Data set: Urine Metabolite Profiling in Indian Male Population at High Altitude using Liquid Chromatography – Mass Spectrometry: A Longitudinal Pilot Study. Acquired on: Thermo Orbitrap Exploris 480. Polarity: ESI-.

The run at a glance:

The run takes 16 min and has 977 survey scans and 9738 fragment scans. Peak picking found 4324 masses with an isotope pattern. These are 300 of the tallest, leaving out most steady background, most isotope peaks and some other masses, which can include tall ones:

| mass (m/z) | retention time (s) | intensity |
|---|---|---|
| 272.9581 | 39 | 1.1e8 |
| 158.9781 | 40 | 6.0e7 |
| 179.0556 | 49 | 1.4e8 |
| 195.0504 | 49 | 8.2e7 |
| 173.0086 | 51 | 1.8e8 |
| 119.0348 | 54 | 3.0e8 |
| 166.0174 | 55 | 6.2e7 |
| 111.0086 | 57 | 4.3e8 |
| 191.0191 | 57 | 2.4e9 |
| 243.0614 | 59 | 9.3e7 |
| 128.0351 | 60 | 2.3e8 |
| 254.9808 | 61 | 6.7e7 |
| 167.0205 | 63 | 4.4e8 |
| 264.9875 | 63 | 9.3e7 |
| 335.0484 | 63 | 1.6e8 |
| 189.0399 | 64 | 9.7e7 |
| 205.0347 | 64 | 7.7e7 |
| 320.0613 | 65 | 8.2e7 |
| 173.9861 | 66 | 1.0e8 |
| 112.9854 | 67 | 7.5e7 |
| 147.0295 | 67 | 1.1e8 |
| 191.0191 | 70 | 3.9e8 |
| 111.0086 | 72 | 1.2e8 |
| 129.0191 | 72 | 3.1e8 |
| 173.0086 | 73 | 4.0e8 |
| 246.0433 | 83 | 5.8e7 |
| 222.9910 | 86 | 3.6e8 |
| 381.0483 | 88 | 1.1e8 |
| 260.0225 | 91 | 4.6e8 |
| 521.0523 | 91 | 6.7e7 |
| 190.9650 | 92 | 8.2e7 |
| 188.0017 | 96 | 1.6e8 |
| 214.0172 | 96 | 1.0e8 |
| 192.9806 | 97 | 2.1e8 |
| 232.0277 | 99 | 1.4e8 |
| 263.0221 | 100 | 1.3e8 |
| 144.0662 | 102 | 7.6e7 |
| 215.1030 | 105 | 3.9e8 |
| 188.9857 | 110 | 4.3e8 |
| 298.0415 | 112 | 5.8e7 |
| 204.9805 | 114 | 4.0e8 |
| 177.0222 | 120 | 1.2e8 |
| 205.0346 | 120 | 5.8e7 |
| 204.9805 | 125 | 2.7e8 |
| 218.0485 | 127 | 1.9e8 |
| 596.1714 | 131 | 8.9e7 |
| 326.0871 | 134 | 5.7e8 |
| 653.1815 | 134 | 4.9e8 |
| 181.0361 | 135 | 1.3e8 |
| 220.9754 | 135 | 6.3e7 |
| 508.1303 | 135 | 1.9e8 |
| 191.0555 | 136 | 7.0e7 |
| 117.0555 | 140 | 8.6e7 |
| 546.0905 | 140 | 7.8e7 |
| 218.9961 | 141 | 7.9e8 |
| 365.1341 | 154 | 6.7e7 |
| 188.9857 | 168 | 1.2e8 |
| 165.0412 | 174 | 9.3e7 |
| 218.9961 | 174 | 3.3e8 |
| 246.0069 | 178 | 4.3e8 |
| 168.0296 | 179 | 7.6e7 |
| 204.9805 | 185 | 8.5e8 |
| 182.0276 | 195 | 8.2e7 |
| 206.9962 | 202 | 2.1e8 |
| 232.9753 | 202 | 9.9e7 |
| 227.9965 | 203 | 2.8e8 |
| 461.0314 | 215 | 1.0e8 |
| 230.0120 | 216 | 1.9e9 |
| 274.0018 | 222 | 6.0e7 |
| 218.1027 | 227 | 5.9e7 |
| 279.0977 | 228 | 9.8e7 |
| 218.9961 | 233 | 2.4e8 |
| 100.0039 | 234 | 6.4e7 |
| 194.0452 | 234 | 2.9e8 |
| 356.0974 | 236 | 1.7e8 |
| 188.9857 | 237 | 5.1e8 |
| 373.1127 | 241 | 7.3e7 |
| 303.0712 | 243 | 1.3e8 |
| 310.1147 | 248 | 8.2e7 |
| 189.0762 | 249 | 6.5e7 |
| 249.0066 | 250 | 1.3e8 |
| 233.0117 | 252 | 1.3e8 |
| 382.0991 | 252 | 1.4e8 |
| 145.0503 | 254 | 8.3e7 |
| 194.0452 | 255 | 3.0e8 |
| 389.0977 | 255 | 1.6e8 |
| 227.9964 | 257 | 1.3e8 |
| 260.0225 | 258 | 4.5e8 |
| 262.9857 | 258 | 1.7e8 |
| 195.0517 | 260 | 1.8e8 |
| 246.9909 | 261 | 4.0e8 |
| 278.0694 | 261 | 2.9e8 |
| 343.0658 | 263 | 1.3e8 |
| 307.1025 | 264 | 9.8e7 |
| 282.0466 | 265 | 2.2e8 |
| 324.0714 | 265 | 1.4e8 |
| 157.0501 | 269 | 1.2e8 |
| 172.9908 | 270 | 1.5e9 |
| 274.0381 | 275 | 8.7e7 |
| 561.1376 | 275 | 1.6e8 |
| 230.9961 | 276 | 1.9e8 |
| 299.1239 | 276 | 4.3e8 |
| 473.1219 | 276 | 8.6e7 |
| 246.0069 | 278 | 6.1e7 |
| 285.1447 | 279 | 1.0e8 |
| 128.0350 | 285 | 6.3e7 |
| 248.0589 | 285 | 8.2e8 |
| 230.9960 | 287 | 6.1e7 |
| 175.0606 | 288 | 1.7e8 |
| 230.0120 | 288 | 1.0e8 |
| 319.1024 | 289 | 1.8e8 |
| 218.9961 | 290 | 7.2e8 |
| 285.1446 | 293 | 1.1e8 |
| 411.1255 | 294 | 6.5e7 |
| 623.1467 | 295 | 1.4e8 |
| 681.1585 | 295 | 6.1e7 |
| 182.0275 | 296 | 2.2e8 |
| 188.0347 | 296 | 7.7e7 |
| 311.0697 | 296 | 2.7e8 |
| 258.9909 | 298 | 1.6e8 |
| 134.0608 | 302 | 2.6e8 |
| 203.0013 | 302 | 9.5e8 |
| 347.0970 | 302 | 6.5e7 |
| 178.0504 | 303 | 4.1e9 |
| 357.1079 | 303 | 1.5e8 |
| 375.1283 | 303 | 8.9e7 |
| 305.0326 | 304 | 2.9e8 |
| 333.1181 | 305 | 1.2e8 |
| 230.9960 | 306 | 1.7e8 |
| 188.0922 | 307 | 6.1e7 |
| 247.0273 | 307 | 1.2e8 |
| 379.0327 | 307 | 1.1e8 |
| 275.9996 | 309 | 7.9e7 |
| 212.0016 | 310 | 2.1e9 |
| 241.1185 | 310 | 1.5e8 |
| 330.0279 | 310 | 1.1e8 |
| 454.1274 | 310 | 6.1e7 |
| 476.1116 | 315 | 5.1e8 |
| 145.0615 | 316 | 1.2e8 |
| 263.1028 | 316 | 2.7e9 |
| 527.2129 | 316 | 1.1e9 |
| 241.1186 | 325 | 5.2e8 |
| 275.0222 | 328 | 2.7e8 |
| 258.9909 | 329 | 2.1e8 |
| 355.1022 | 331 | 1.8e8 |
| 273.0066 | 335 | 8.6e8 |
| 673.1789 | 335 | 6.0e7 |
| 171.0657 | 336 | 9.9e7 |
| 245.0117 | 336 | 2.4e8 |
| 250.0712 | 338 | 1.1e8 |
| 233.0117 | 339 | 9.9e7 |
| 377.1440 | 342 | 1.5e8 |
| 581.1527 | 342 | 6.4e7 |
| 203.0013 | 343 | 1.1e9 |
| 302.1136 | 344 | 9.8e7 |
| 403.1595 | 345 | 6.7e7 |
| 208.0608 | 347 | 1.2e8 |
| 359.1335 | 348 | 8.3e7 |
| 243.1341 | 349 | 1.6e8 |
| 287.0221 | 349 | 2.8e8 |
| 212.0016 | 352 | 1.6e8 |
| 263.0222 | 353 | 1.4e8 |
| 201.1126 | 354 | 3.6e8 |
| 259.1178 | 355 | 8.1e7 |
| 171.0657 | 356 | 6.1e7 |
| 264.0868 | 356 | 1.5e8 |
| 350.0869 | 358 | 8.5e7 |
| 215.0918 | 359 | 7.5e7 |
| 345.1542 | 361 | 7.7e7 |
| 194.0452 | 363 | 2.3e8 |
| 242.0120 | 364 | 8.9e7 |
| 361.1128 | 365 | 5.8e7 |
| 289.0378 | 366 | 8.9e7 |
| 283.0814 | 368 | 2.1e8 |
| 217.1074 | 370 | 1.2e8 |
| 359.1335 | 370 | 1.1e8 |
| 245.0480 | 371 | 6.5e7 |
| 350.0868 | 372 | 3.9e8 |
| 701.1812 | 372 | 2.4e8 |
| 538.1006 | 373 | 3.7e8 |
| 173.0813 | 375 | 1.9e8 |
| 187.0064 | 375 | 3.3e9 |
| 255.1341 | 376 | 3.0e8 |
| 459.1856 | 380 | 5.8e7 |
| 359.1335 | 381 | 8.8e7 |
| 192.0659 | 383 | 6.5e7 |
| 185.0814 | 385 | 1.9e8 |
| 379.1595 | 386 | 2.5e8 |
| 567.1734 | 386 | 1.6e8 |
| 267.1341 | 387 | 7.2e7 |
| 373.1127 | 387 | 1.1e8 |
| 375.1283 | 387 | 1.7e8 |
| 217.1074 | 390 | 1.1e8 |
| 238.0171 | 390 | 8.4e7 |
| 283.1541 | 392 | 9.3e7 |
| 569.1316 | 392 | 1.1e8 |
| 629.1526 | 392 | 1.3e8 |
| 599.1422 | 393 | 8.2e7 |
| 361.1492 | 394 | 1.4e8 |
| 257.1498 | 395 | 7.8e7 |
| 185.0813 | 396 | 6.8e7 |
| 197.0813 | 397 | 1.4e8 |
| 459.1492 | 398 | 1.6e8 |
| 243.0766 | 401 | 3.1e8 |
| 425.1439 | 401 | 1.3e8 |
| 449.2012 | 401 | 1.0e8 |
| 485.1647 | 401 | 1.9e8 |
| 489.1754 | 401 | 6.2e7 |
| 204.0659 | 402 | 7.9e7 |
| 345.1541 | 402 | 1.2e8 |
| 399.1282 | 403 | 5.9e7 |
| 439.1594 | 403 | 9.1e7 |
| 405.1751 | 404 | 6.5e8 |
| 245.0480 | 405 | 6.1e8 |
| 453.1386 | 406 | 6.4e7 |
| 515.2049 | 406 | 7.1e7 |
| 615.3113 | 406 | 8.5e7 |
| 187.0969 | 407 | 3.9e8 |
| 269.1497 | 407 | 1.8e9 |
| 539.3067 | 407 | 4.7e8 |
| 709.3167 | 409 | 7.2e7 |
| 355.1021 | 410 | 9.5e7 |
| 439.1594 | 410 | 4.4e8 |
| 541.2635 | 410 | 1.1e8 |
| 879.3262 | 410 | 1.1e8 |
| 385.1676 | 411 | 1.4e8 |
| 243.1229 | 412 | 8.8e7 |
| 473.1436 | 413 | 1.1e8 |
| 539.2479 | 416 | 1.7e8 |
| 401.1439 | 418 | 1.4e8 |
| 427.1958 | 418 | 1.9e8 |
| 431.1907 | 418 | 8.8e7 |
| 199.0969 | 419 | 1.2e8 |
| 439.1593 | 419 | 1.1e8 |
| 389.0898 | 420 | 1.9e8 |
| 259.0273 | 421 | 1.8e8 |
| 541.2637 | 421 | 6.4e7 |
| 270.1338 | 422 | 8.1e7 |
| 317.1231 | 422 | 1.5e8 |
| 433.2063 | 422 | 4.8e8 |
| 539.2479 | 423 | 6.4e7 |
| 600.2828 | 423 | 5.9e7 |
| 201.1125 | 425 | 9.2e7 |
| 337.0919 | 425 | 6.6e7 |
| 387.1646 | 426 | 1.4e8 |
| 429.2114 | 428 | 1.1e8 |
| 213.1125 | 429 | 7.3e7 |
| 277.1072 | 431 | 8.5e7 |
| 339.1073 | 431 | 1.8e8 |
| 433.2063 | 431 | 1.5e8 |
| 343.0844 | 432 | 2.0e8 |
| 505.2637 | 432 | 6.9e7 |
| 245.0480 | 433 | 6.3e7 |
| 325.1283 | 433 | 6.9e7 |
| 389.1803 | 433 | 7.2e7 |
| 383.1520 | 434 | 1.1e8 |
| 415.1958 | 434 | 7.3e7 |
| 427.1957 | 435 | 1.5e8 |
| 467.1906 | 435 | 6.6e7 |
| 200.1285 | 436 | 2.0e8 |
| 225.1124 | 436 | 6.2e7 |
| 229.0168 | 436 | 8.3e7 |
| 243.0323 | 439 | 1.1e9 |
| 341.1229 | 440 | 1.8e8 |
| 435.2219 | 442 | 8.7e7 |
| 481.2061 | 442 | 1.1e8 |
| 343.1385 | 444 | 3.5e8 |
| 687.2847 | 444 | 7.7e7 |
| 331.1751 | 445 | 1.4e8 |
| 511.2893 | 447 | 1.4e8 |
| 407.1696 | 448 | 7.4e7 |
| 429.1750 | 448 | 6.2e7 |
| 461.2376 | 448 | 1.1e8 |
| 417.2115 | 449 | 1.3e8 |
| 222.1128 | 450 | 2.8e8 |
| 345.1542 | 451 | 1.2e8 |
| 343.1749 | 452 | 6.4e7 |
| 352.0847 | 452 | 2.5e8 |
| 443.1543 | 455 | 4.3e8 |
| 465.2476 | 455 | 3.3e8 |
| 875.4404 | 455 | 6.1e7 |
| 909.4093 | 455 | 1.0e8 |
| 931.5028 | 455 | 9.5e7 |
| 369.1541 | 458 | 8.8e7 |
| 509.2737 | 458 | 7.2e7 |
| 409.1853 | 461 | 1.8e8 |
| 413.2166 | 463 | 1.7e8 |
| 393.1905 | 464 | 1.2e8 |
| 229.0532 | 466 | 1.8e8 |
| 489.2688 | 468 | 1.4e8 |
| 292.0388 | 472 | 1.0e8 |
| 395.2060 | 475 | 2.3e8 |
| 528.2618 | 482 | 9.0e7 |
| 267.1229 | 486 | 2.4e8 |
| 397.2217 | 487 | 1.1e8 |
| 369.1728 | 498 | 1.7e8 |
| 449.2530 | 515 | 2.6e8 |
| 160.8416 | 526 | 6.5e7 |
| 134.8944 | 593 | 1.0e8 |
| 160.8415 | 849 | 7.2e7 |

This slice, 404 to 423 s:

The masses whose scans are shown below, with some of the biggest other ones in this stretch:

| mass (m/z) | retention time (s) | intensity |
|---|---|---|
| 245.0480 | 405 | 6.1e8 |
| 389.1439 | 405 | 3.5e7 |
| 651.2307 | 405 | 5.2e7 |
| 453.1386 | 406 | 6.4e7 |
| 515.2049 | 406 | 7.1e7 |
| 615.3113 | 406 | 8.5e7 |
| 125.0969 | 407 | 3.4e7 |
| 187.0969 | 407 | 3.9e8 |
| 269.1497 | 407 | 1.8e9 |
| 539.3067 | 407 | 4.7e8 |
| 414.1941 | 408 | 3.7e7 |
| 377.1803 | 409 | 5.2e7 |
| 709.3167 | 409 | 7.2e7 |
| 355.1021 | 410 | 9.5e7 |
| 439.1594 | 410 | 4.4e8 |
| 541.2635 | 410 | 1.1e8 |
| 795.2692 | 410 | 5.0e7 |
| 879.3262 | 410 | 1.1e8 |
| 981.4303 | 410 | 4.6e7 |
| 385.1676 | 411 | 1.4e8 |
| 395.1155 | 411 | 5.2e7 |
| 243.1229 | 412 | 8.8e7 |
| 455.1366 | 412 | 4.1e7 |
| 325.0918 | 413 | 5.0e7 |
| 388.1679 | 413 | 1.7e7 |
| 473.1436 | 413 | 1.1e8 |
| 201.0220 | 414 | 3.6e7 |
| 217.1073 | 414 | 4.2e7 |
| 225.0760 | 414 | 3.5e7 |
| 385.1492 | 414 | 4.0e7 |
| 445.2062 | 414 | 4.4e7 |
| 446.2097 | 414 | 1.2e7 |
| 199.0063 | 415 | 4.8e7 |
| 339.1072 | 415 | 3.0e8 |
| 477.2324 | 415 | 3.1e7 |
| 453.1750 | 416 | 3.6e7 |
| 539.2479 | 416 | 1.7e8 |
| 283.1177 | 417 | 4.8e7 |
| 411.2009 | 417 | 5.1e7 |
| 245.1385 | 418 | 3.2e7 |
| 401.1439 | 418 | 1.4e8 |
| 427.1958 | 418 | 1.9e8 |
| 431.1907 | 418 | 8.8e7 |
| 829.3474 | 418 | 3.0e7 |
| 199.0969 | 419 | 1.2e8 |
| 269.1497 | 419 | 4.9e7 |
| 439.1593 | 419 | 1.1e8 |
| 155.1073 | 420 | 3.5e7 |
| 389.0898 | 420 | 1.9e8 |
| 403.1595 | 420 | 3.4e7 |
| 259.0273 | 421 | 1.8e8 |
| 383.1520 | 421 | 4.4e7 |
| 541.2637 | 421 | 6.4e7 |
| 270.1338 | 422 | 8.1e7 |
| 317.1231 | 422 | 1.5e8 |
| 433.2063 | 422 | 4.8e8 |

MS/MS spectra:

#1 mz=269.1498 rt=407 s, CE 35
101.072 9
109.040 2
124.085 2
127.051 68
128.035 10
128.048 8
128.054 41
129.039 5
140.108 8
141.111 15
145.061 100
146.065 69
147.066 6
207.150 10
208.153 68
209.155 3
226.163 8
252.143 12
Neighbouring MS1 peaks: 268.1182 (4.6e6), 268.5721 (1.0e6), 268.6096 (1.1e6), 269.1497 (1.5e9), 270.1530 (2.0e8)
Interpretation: A weak lead: FA 8:1 amide of glutamine, C13H22N2O4, [M-H]-. Some main peaks are unassigned, so the spectrum may be mixed.

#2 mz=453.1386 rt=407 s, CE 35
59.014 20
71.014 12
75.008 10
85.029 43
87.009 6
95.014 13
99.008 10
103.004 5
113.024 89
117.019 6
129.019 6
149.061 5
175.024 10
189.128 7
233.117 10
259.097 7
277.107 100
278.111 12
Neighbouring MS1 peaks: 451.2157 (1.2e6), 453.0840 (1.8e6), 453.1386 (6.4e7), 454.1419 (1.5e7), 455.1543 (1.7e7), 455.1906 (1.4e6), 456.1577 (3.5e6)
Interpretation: Likely formula C21H26O11 ([M-H]-, ion C21H25O11-). Confidence 0.98.
Assigned peaks: 59.014: C2H3O2-; 71.014: C3H3O2-; 75.008: C2H3O3-; 85.029: C4H5O2-; 87.009: C3H3O3-; 95.014: C5H3O2-; 99.008: C4H3O3-; 103.004: C3H3O4-; 113.024: C5H5O3-; 117.019: C4H5O4-; 129.019: C5H5O4-; 149.061: C9H9O2-; 175.024: C6H7O6-; 189.128: C13H17O-; 233.117: C14H17O3-; 259.097: C15H15O4-; 277.107: C15H17O5-

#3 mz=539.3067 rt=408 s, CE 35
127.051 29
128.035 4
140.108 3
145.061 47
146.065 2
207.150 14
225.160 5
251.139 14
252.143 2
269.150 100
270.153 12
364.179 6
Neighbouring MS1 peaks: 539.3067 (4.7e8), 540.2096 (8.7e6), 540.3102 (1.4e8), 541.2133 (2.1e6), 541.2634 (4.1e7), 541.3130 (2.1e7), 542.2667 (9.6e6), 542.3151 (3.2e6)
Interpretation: Comes out with scan 1, and together they fit one molecule, C13H22N2O4, as [M-H]- there and [2M-H]- here. The ion is then C26H43N4O8-.
Assigned peaks: 127.051: C5H7N2O2-; 145.061: C5H9N2O3-; 207.150: C12H19N2O-; 225.160: C12H21N2O2-; 251.139: C13H19N2O3-; 269.150: C13H21N2O4-

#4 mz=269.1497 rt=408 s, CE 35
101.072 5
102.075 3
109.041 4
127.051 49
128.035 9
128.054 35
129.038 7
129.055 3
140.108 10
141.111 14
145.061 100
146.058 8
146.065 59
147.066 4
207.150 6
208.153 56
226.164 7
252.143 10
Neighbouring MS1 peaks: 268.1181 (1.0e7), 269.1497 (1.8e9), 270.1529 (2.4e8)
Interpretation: A weak lead: FA 8:1 amide of glutamine, C13H22N2O4, [M-H]-. Some main peaks are unassigned, so the spectrum may be mixed.

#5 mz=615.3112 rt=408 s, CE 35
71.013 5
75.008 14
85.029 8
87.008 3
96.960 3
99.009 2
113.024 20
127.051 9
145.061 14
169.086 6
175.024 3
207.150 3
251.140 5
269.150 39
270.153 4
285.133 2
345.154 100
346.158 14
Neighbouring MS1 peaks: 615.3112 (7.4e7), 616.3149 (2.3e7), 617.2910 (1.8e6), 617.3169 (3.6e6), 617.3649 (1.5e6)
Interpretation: The ion is C29H47N2O12-. Confidence 0.96.
Assigned peaks: 71.013: C3H3O2-; 75.008: C2H3O3-; 85.029: C4H5O2-; 113.024: C5H5O3-; 127.051: C5H7N2O2-; 145.061: C5H9N2O3-; 169.086: C9H13O3-; 251.140: C13H19N2O3-; 269.150: C13H21N2O4-; 345.154: C16H25O8-

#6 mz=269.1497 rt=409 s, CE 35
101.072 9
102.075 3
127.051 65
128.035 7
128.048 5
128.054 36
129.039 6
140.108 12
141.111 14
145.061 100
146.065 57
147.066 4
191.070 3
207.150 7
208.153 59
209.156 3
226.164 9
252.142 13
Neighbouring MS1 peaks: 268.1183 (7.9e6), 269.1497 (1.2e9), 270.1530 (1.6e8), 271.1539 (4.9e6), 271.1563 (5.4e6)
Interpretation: A weak lead: FA 8:1 amide of glutamine, C13H22N2O4, [M-H]-. Some main peaks are unassigned, so the spectrum may be mixed.

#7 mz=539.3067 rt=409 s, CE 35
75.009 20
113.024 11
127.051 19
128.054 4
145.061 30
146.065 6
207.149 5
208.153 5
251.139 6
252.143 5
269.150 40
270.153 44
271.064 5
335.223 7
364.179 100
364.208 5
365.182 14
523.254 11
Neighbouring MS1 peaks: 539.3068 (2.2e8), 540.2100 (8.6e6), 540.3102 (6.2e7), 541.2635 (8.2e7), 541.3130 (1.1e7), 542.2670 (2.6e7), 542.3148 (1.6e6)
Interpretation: Appears at about the same time as scan 1, and together they fit one molecule, C13H22N2O4, as [M-H]- there and [2M-H]- here. The ion is then C26H43N4O8-.
Assigned peaks: 75.009: C2H3O3-; 113.024: C5H5O3-; 127.051: C5H7N2O2-; 145.061: C5H9N2O3-; 207.149: C12H19N2O-; 251.139: C13H19N2O3-; 269.150: C13H21N2O4-; 364.208: C15H30N3O7-

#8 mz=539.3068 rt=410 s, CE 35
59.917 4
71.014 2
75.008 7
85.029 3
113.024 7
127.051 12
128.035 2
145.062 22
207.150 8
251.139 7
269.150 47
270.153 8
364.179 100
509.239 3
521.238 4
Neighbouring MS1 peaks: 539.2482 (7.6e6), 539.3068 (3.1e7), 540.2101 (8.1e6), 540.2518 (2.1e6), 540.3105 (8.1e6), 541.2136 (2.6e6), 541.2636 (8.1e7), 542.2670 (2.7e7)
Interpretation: Comes out with scan 1, and together they fit one molecule, C13H22N2O4, as [M-H]- there and [2M-H]- here. That would make the ion C26H43N4O8-.

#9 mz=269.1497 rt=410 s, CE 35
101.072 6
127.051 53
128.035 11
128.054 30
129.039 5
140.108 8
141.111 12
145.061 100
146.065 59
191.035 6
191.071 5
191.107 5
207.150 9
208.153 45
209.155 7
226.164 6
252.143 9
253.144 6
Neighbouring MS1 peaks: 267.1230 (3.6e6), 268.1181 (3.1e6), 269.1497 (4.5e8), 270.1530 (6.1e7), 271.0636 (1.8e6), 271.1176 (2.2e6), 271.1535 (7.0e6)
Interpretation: A weak lead: FA 8:1 amide of glutamine, C13H22N2O4, [M-H]-. Confidence 0.61.
Assigned peaks: 101.072: C4H9N2O-; 127.051: C5H7N2O2-; 128.035: C5H6NO3-; 140.108: C8H14NO-; 145.061: C5H9N2O3-; 191.071: C11H11O3-; 191.107: C12H15O2- (CH6N2O2 lost); 207.150: C12H19N2O- (CH2O3 lost)

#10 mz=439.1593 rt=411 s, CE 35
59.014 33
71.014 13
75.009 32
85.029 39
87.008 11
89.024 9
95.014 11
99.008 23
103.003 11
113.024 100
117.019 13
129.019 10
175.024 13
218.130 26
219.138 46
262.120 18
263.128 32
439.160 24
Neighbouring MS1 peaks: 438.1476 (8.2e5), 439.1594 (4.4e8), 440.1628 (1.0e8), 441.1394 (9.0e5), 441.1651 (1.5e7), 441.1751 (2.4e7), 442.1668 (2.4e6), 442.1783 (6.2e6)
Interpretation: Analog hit: alpha-CEHC glucuronide | Cc1c(C)c2c(c(C)c1OC1OC(C(=O)O)C(O)C(O)C1O)CCC(C)(CCC(=O)O)O2 | [M-H]- | delta -14.0157 | -CH2. Likely C21H28O10, observed as [M-H]-. Most simply one CH2 fewer (demethylated form or lower homolog), position undetermined. Treat the relationship as a lead only.
Assigned peaks: 59.014: C2H3O2-; 71.014: C3H3O2-; 75.009: C2H3O3-; 85.029: C4H5O2-; 87.008: C3H3O3-; 95.014: C5H3O2-; 99.008: C4H3O3-; 103.003: C3H3O4-; 113.024: C5H5O3-; 117.019: C4H5O4-; 129.019: C5H5O4-; 175.024: C6H7O6-; 218.130: C14H18O2-•; 219.138: C14H19O2-; 262.120: C15H18O4-•; 263.128: C15H19O4-; 439.160: precursor

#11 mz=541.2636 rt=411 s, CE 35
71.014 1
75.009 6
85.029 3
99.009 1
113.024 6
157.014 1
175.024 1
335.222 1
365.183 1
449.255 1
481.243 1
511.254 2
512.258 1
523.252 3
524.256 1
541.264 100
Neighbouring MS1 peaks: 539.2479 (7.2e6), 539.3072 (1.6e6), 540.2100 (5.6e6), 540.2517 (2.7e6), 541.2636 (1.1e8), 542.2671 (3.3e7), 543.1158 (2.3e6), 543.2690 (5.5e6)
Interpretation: The ion is C27H41O11-. Confidence 1.00.
Assigned peaks: 71.014: C3H3O2-; 75.009: C2H3O3-; 85.029: C4H5O2-; 99.009: C4H3O3-; 113.024: C5H5O3-; 157.014: C6H5O5-; 175.024: C6H7O6-; 335.222: C20H31O4-; 481.243: C25H37O9- (C2H4O2 lost); 511.254: C26H39O10- (CH2O lost); 523.252: C27H39O10- (H2O lost); 541.264: precursor

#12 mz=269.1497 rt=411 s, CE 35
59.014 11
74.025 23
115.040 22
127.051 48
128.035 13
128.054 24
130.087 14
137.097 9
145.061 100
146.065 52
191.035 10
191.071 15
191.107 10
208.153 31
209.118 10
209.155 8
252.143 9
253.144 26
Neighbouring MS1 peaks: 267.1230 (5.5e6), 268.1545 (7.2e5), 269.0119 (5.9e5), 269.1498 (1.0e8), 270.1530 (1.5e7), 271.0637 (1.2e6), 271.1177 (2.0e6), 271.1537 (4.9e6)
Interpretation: A weak lead: FA 8:1 amide of glutamine, C13H22N2O4, [M-H]-. This scan alone may not settle the call. Confidence 0.60.
Assigned peaks: 59.014: C2H3O2-; 74.025: C2H4NO2-; 115.040: C5H7O3-; 127.051: C5H7N2O2-; 128.035: C5H6NO3-; 130.087: C6H12NO2-; 137.097: C9H13O-; 145.061: C5H9N2O3-; 191.071: C11H11O3-; 191.107: C12H15O2- (CH6N2O2 lost); 209.118: C12H17O3- (CH4N2O lost)

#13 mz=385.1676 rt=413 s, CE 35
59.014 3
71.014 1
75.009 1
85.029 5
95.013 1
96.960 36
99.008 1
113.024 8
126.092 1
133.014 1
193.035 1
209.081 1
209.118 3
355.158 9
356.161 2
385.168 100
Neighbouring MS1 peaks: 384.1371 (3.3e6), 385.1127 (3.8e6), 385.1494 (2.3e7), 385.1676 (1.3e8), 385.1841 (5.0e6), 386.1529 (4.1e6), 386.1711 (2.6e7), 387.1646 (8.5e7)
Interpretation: Likely formula C19H30O6S ([M-H]-, ion C19H29O6S-). Confidence 0.94.
Assigned peaks: 59.014: C2H3O2-; 75.009: C2H3O3-; 85.029: C4H5O2-; 96.960: HO4S-; 99.008: C4H3O3-; 113.024: C5H5O3-; 209.118: C12H17O3-; 355.158: C18H27O5S- (CH2O lost); 385.168: precursor

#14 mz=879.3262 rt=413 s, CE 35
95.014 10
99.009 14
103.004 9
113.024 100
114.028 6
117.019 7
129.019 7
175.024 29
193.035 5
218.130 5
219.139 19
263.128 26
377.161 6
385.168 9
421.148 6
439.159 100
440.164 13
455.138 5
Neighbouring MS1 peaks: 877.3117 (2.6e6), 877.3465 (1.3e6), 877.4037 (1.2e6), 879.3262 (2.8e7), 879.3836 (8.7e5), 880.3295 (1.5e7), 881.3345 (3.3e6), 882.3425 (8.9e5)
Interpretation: Elutes with scan 10, and the two masses fit one molecule, C21H28O10, as [M-H]- there and [2M-H]- here. That would make the ion C42H55O20-.
Assigned peaks: 95.014: C5H3O2-; 99.009: C4H3O3-; 103.004: C3H3O4-; 113.024: C5H5O3-; 117.019: C4H5O4-; 129.019: C5H5O4-; 175.024: C6H7O6-; 193.035: C6H9O7-; 219.139: C14H19O2-; 263.128: C15H19O4-; 421.148: C21H25O9-; 439.159: C21H27O10-; 455.138: C17H27O14-

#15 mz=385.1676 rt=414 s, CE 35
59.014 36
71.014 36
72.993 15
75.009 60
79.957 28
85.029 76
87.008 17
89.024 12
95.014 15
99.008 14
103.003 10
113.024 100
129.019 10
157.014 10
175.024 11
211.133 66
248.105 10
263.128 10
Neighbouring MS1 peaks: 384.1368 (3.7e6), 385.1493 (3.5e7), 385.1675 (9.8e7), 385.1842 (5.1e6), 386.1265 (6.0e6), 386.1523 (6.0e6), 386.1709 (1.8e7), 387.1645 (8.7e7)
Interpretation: Likely formula C19H30O6S ([M-H]-, ion C19H29O6S-). This scan alone may not settle the call. Confidence 0.88.
Assigned peaks: 59.014: C2H3O2-; 71.014: C3H3O2-; 72.993: C2HO3-; 75.009: C2H3O3-; 85.029: C4H5O2-; 87.008: C3H3O3-; 89.024: C3H5O3-; 95.014: C5H3O2-; 99.008: C4H3O3-; 103.003: C3H3O4-; 113.024: C5H5O3-; 129.019: C5H5O4-; 157.014: C6H5O5-; 175.024: C6H7O6-; 211.133: C12H19O3-; 248.105: C14H16O4-•; 263.128: C15H19O4-

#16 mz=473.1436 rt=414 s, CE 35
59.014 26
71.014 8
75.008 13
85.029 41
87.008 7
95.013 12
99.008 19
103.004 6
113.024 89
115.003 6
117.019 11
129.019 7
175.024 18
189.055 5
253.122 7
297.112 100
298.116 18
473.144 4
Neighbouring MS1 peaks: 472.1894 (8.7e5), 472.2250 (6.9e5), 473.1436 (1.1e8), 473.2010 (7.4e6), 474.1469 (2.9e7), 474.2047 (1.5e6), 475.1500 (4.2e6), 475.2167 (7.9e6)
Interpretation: Likely formula C24H26O10 ([M-H]-, ion C24H25O10-). Confidence 0.99.
Chance of each structure for C24H26O10 [M-H]-: 0.41 Enterolactone 3''-glucuronide, O=C1OCC(Cc2cccc(OC3OC(C(=O)O)C(O)C(O)C3O)c2)C1Cc1cccc(O)c1; 0.17 Enterolactone 3'-glucuronide, O=C1OCC(Cc2cccc(O)c2)C1Cc1cccc(OC2OC(C(=O)O)C(O)C(O)C2O)c1; 0.42 none of these
Assigned peaks: 59.014: C2H3O2-; 71.014: C3H3O2-; 75.008: C2H3O3-; 85.029: C4H5O2-; 87.008: C3H3O3-; 95.013: C5H3O2-; 99.008: C4H3O3-; 103.004: C3H3O4-; 113.024: C5H5O3-; 115.003: C4H3O4-; 117.019: C4H5O4-; 129.019: C5H5O4-; 175.024: C6H7O6-; 189.055: C11H9O3-; 253.122: C17H17O2-; 297.112: C18H17O4-; 473.144: precursor

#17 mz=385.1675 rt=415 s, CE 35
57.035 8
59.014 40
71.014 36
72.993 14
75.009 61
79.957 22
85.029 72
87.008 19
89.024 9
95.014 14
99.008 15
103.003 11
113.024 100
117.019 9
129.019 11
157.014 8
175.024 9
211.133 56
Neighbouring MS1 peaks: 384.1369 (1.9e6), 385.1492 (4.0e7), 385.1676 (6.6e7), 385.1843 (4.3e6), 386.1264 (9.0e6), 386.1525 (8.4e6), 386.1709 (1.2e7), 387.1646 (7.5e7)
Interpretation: Likely formula C19H30O6S ([M-H]-, ion C19H29O6S-). This scan alone may not settle the call. Confidence 0.88.
Assigned peaks: 57.035: C3H5O-; 59.014: C2H3O2-; 71.014: C3H3O2-; 72.993: C2HO3-; 75.009: C2H3O3-; 85.029: C4H5O2-; 87.008: C3H3O3-; 89.024: C3H5O3-; 95.014: C5H3O2-; 99.008: C4H3O3-; 103.003: C3H3O4-; 113.024: C5H5O3-; 117.019: C4H5O4-; 129.019: C5H5O4-; 157.014: C6H5O5-; 175.024: C6H7O6-; 211.133: C12H19O3-

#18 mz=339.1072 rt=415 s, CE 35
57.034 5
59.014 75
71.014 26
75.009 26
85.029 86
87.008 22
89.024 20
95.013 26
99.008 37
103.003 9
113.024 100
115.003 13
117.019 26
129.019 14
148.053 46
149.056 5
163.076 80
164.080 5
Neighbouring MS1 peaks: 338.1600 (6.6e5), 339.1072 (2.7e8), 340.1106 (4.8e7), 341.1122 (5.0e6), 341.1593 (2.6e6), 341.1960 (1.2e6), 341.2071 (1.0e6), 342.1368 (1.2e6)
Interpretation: Likely formula C16H20O8 ([M-H]-, ion C16H19O8-). Confidence 0.99.
Assigned peaks: 57.034: C3H5O-; 59.014: C2H3O2-; 71.014: C3H3O2-; 75.009: C2H3O3-; 85.029: C4H5O2-; 87.008: C3H3O3-; 89.024: C3H5O3-; 95.013: C5H3O2-; 99.008: C4H3O3-; 103.003: C3H3O4-; 113.024: C5H5O3-; 115.003: C4H3O4-; 117.019: C4H5O4-; 129.019: C5H5O4-; 148.053: C9H8O2-•; 163.076: C10H11O2-

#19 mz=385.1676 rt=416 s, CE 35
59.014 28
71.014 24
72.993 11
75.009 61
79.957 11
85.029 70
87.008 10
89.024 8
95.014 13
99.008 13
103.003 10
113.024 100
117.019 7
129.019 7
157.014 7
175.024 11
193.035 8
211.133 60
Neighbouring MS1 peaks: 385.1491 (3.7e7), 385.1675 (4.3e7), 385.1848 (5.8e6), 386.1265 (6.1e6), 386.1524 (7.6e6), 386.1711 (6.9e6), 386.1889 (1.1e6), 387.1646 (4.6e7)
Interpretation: Likely formula C19H30O6S ([M-H]-, ion C19H29O6S-). This scan alone may not settle the call. Confidence 0.88. The spectrum may be mixed.
Assigned peaks: 59.014: C2H3O2-; 71.014: C3H3O2-; 72.993: C2HO3-; 75.009: C2H3O3-; 85.029: C4H5O2-; 87.008: C3H3O3-; 89.024: C3H5O3-; 95.014: C5H3O2-; 99.008: C4H3O3-; 103.003: C3H3O4-; 113.024: C5H5O3-; 117.019: C4H5O4-; 129.019: C5H5O4-; 157.014: C6H5O5-; 175.024: C6H7O6-; 211.133: C12H19O3-

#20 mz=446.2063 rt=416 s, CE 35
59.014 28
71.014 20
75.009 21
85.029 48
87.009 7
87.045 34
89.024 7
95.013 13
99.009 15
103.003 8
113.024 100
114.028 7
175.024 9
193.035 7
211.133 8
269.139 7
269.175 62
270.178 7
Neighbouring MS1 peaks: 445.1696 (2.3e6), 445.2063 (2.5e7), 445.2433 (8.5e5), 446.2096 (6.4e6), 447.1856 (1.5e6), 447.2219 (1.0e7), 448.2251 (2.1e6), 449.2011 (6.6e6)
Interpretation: Low-mass fragments fit 113.024 C5H5O3-, 103.003 C3H3O4-, 99.009 C4H3O3-, 95.013 C5H3O2-, 89.024 C3H5O3-, 87.045 C4H7O2-, 87.009 C3H3O3-, 85.029 C4H5O2-, 75.009 C2H3O3-, 71.014 C3H3O2-, 59.014 C2H3O2-.

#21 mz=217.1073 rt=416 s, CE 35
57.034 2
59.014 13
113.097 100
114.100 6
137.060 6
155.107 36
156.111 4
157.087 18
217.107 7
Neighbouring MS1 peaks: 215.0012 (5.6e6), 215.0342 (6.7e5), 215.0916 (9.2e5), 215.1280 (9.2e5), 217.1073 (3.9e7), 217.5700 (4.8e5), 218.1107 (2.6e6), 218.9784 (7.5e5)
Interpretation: The ion is C10H17O5-. Confidence 1.00.
Assigned peaks: 59.014: C2H3O2-; 113.097: C7H13O-; 137.060: C8H9O2-; 155.107: C9H15O2- (CH2O3 lost); 157.087: C8H13O3- (C2H4O2 lost); 217.107: precursor

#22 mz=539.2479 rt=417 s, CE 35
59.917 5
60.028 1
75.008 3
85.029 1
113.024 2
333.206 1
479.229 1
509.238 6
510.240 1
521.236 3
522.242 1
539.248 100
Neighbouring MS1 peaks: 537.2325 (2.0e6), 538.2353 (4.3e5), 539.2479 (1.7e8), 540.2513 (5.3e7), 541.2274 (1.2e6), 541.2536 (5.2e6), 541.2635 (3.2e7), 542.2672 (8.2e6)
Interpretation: The ion is C27H39O11-. Confidence 0.98.
Assigned peaks: 75.008: C2H3O3-; 85.029: C4H5O2-; 113.024: C5H5O3-; 333.206: C20H29O4-; 479.229: C25H35O9- (C2H4O2 lost); 509.238: C26H37O10- (CH2O lost); 521.236: C27H37O10- (H2O lost); 539.248: precursor

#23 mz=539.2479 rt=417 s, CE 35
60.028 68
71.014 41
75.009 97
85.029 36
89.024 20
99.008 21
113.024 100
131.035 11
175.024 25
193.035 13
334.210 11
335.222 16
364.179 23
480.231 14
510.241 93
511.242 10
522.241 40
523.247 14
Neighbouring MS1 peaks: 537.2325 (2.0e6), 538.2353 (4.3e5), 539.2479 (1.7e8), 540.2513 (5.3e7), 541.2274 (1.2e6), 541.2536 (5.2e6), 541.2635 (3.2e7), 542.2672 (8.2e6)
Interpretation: Tentative composition C27H39O11-. Confidence 0.71.
Chance of each structure for C27H40O11 [M-H]-: 0.15 CC12CCC(O)CC1CCC1C2C(=O)CC2(C)C1CCC2(O)C(=O)COC1OC(C(=O)O)C(O)C(O)C1O; 0.11 Tetrahydroaldosterone-3-glucuronide, CC12CCC(OC3OC(C(=O)O)C(O)C(O)C3O)CC1CCC1C2C2CC3(C(O)O2)C(C(=O)CO)CCC13; 0.74 none of these
Assigned peaks: 71.014: C3H3O2-; 75.009: C2H3O3-; 85.029: C4H5O2-; 89.024: C3H5O3-; 99.008: C4H3O3-; 113.024: C5H5O3-; 131.035: C5H7O4-; 175.024: C6H7O6-; 193.035: C6H9O7-; 335.222: C20H31O4-

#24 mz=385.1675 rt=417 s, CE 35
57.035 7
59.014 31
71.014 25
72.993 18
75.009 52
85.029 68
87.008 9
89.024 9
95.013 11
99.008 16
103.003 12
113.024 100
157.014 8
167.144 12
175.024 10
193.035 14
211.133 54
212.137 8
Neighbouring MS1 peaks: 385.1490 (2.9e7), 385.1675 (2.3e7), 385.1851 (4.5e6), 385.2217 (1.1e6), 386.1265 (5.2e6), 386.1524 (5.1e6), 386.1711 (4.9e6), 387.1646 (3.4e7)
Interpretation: Likely formula C19H30O6S ([M-H]-, ion C19H29O6S-). This scan alone may not settle the call. Confidence 0.88. The spectrum may be mixed.
Assigned peaks: 57.035: C3H5O-; 59.014: C2H3O2-; 71.014: C3H3O2-; 72.993: C2HO3-; 75.009: C2H3O3-; 85.029: C4H5O2-; 87.008: C3H3O3-; 89.024: C3H5O3-; 95.013: C5H3O2-; 99.008: C4H3O3-; 103.003: C3H3O4-; 113.024: C5H5O3-; 157.014: C6H5O5-; 167.144: C11H19O-; 175.024: C6H7O6-; 211.133: C12H19O3-

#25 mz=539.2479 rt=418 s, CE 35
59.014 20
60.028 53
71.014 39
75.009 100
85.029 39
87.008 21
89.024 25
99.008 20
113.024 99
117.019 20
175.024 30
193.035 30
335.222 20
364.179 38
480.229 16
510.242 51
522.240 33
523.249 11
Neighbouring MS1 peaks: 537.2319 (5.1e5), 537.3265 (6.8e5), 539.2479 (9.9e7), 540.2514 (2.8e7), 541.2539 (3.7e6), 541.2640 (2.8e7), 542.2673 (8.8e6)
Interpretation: Likely formula C27H40O11 ([M-H]-, ion C27H39O11-). Confidence 0.71.
Chance of each structure for C27H40O11 [M-H]-: 0.15 CC12CCC(O)CC1CCC1C2C(=O)CC2(C)C1CCC2(O)C(=O)COC1OC(C(=O)O)C(O)C(O)C1O; 0.11 Tetrahydroaldosterone-3-glucuronide, CC12CCC(OC3OC(C(=O)O)C(O)C(O)C3O)CC1CCC1C2C2CC3(C(O)O2)C(C(=O)CO)CCC13; 0.74 none of these
Assigned peaks: 59.014: C2H3O2-; 71.014: C3H3O2-; 75.009: C2H3O3-; 85.029: C4H5O2-; 87.008: C3H3O3-; 89.024: C3H5O3-; 99.008: C4H3O3-; 113.024: C5H5O3-; 117.019: C4H5O4-; 175.024: C6H7O6-; 193.035: C6H9O7-; 335.222: C20H31O4-

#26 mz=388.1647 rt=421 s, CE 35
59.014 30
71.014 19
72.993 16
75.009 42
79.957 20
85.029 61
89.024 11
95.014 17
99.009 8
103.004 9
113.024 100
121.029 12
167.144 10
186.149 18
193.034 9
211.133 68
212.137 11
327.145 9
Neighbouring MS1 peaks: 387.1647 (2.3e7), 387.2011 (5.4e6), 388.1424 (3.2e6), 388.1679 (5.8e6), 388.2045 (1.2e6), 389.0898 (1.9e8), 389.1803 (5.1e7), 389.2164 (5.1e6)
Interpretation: Low-mass fragments fit 167.144 C11H19O-, 113.024 C5H5O3-, 103.004 C3H3O4-, 99.009 C4H3O3-, 95.014 C5H3O2-, 89.024 C3H5O3-, 85.029 C4H5O2-, 75.009 C2H3O3-, 72.993 C2HO3-, 71.014 C3H3O2-, 59.014 C2H3O2-. Ranked ion formulas (unconfirmed): C14H32NO7P2-, score 0.09.

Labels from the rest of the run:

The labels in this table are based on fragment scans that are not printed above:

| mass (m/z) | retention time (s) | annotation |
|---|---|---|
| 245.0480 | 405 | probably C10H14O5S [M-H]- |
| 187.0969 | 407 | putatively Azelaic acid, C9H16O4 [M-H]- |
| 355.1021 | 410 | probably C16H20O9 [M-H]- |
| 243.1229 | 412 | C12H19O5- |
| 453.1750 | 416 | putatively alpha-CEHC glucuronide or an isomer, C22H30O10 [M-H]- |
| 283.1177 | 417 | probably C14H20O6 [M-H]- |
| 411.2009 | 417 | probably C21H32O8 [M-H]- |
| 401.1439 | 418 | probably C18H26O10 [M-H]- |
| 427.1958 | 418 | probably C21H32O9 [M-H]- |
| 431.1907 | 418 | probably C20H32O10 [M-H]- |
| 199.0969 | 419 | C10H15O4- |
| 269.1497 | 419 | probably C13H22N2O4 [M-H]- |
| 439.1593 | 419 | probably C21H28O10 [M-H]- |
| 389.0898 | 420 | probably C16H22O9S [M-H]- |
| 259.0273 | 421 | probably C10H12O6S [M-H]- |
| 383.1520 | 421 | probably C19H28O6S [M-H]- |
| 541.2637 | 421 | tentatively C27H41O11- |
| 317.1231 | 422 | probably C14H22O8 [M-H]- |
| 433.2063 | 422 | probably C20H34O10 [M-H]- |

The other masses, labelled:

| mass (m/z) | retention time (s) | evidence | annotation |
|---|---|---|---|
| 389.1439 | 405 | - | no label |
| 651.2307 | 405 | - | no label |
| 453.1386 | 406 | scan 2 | probably C21H26O11 [M-H]- |
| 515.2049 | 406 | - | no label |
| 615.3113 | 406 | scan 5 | C29H47N2O12- |
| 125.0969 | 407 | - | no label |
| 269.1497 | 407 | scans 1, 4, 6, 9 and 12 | tentatively FA 8:1 amide of glutamine, C13H22N2O4 [M-H]- (the spectrum may be mixed) |
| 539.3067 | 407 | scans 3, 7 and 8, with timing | probably [2M-H]- of the molecule that gives 269.1497 (tentatively FA 8:1 amide of glutamine) |
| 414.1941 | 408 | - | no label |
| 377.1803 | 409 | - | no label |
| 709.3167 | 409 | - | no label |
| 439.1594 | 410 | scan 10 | probably C21H28O10 [M-H]- |
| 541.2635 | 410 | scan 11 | C27H41O11- |
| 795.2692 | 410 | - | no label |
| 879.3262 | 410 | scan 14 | tentatively C42H55O20- |
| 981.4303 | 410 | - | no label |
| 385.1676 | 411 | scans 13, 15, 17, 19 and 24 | probably C19H30O6S [M-H]- |
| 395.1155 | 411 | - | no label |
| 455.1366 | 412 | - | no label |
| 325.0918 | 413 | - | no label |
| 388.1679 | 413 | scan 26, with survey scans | probably an isotope peak of 385.1676 |
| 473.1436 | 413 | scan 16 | probably C24H26O10 [M-H]- |
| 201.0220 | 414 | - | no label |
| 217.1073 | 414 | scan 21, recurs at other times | C10H17O5- (perhaps background, or a peak's tail) |
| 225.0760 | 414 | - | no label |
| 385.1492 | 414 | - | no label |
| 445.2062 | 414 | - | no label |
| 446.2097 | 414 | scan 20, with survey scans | probably an isotope peak of 445.2062 |
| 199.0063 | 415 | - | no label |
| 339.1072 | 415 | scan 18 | probably C16H20O8 [M-H]- |
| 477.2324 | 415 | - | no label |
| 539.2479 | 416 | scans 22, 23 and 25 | probably C27H40O11 [M-H]- |
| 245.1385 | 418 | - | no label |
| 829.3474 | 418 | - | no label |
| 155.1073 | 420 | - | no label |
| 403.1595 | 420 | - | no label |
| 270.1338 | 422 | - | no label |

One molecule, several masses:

- At 407 s, 2 masses probably come from one molecule, tentatively FA 8:1 amide of glutamine (C13H22N2O4): 269.1497 [M-H]- and 539.3067 [2M-H]-.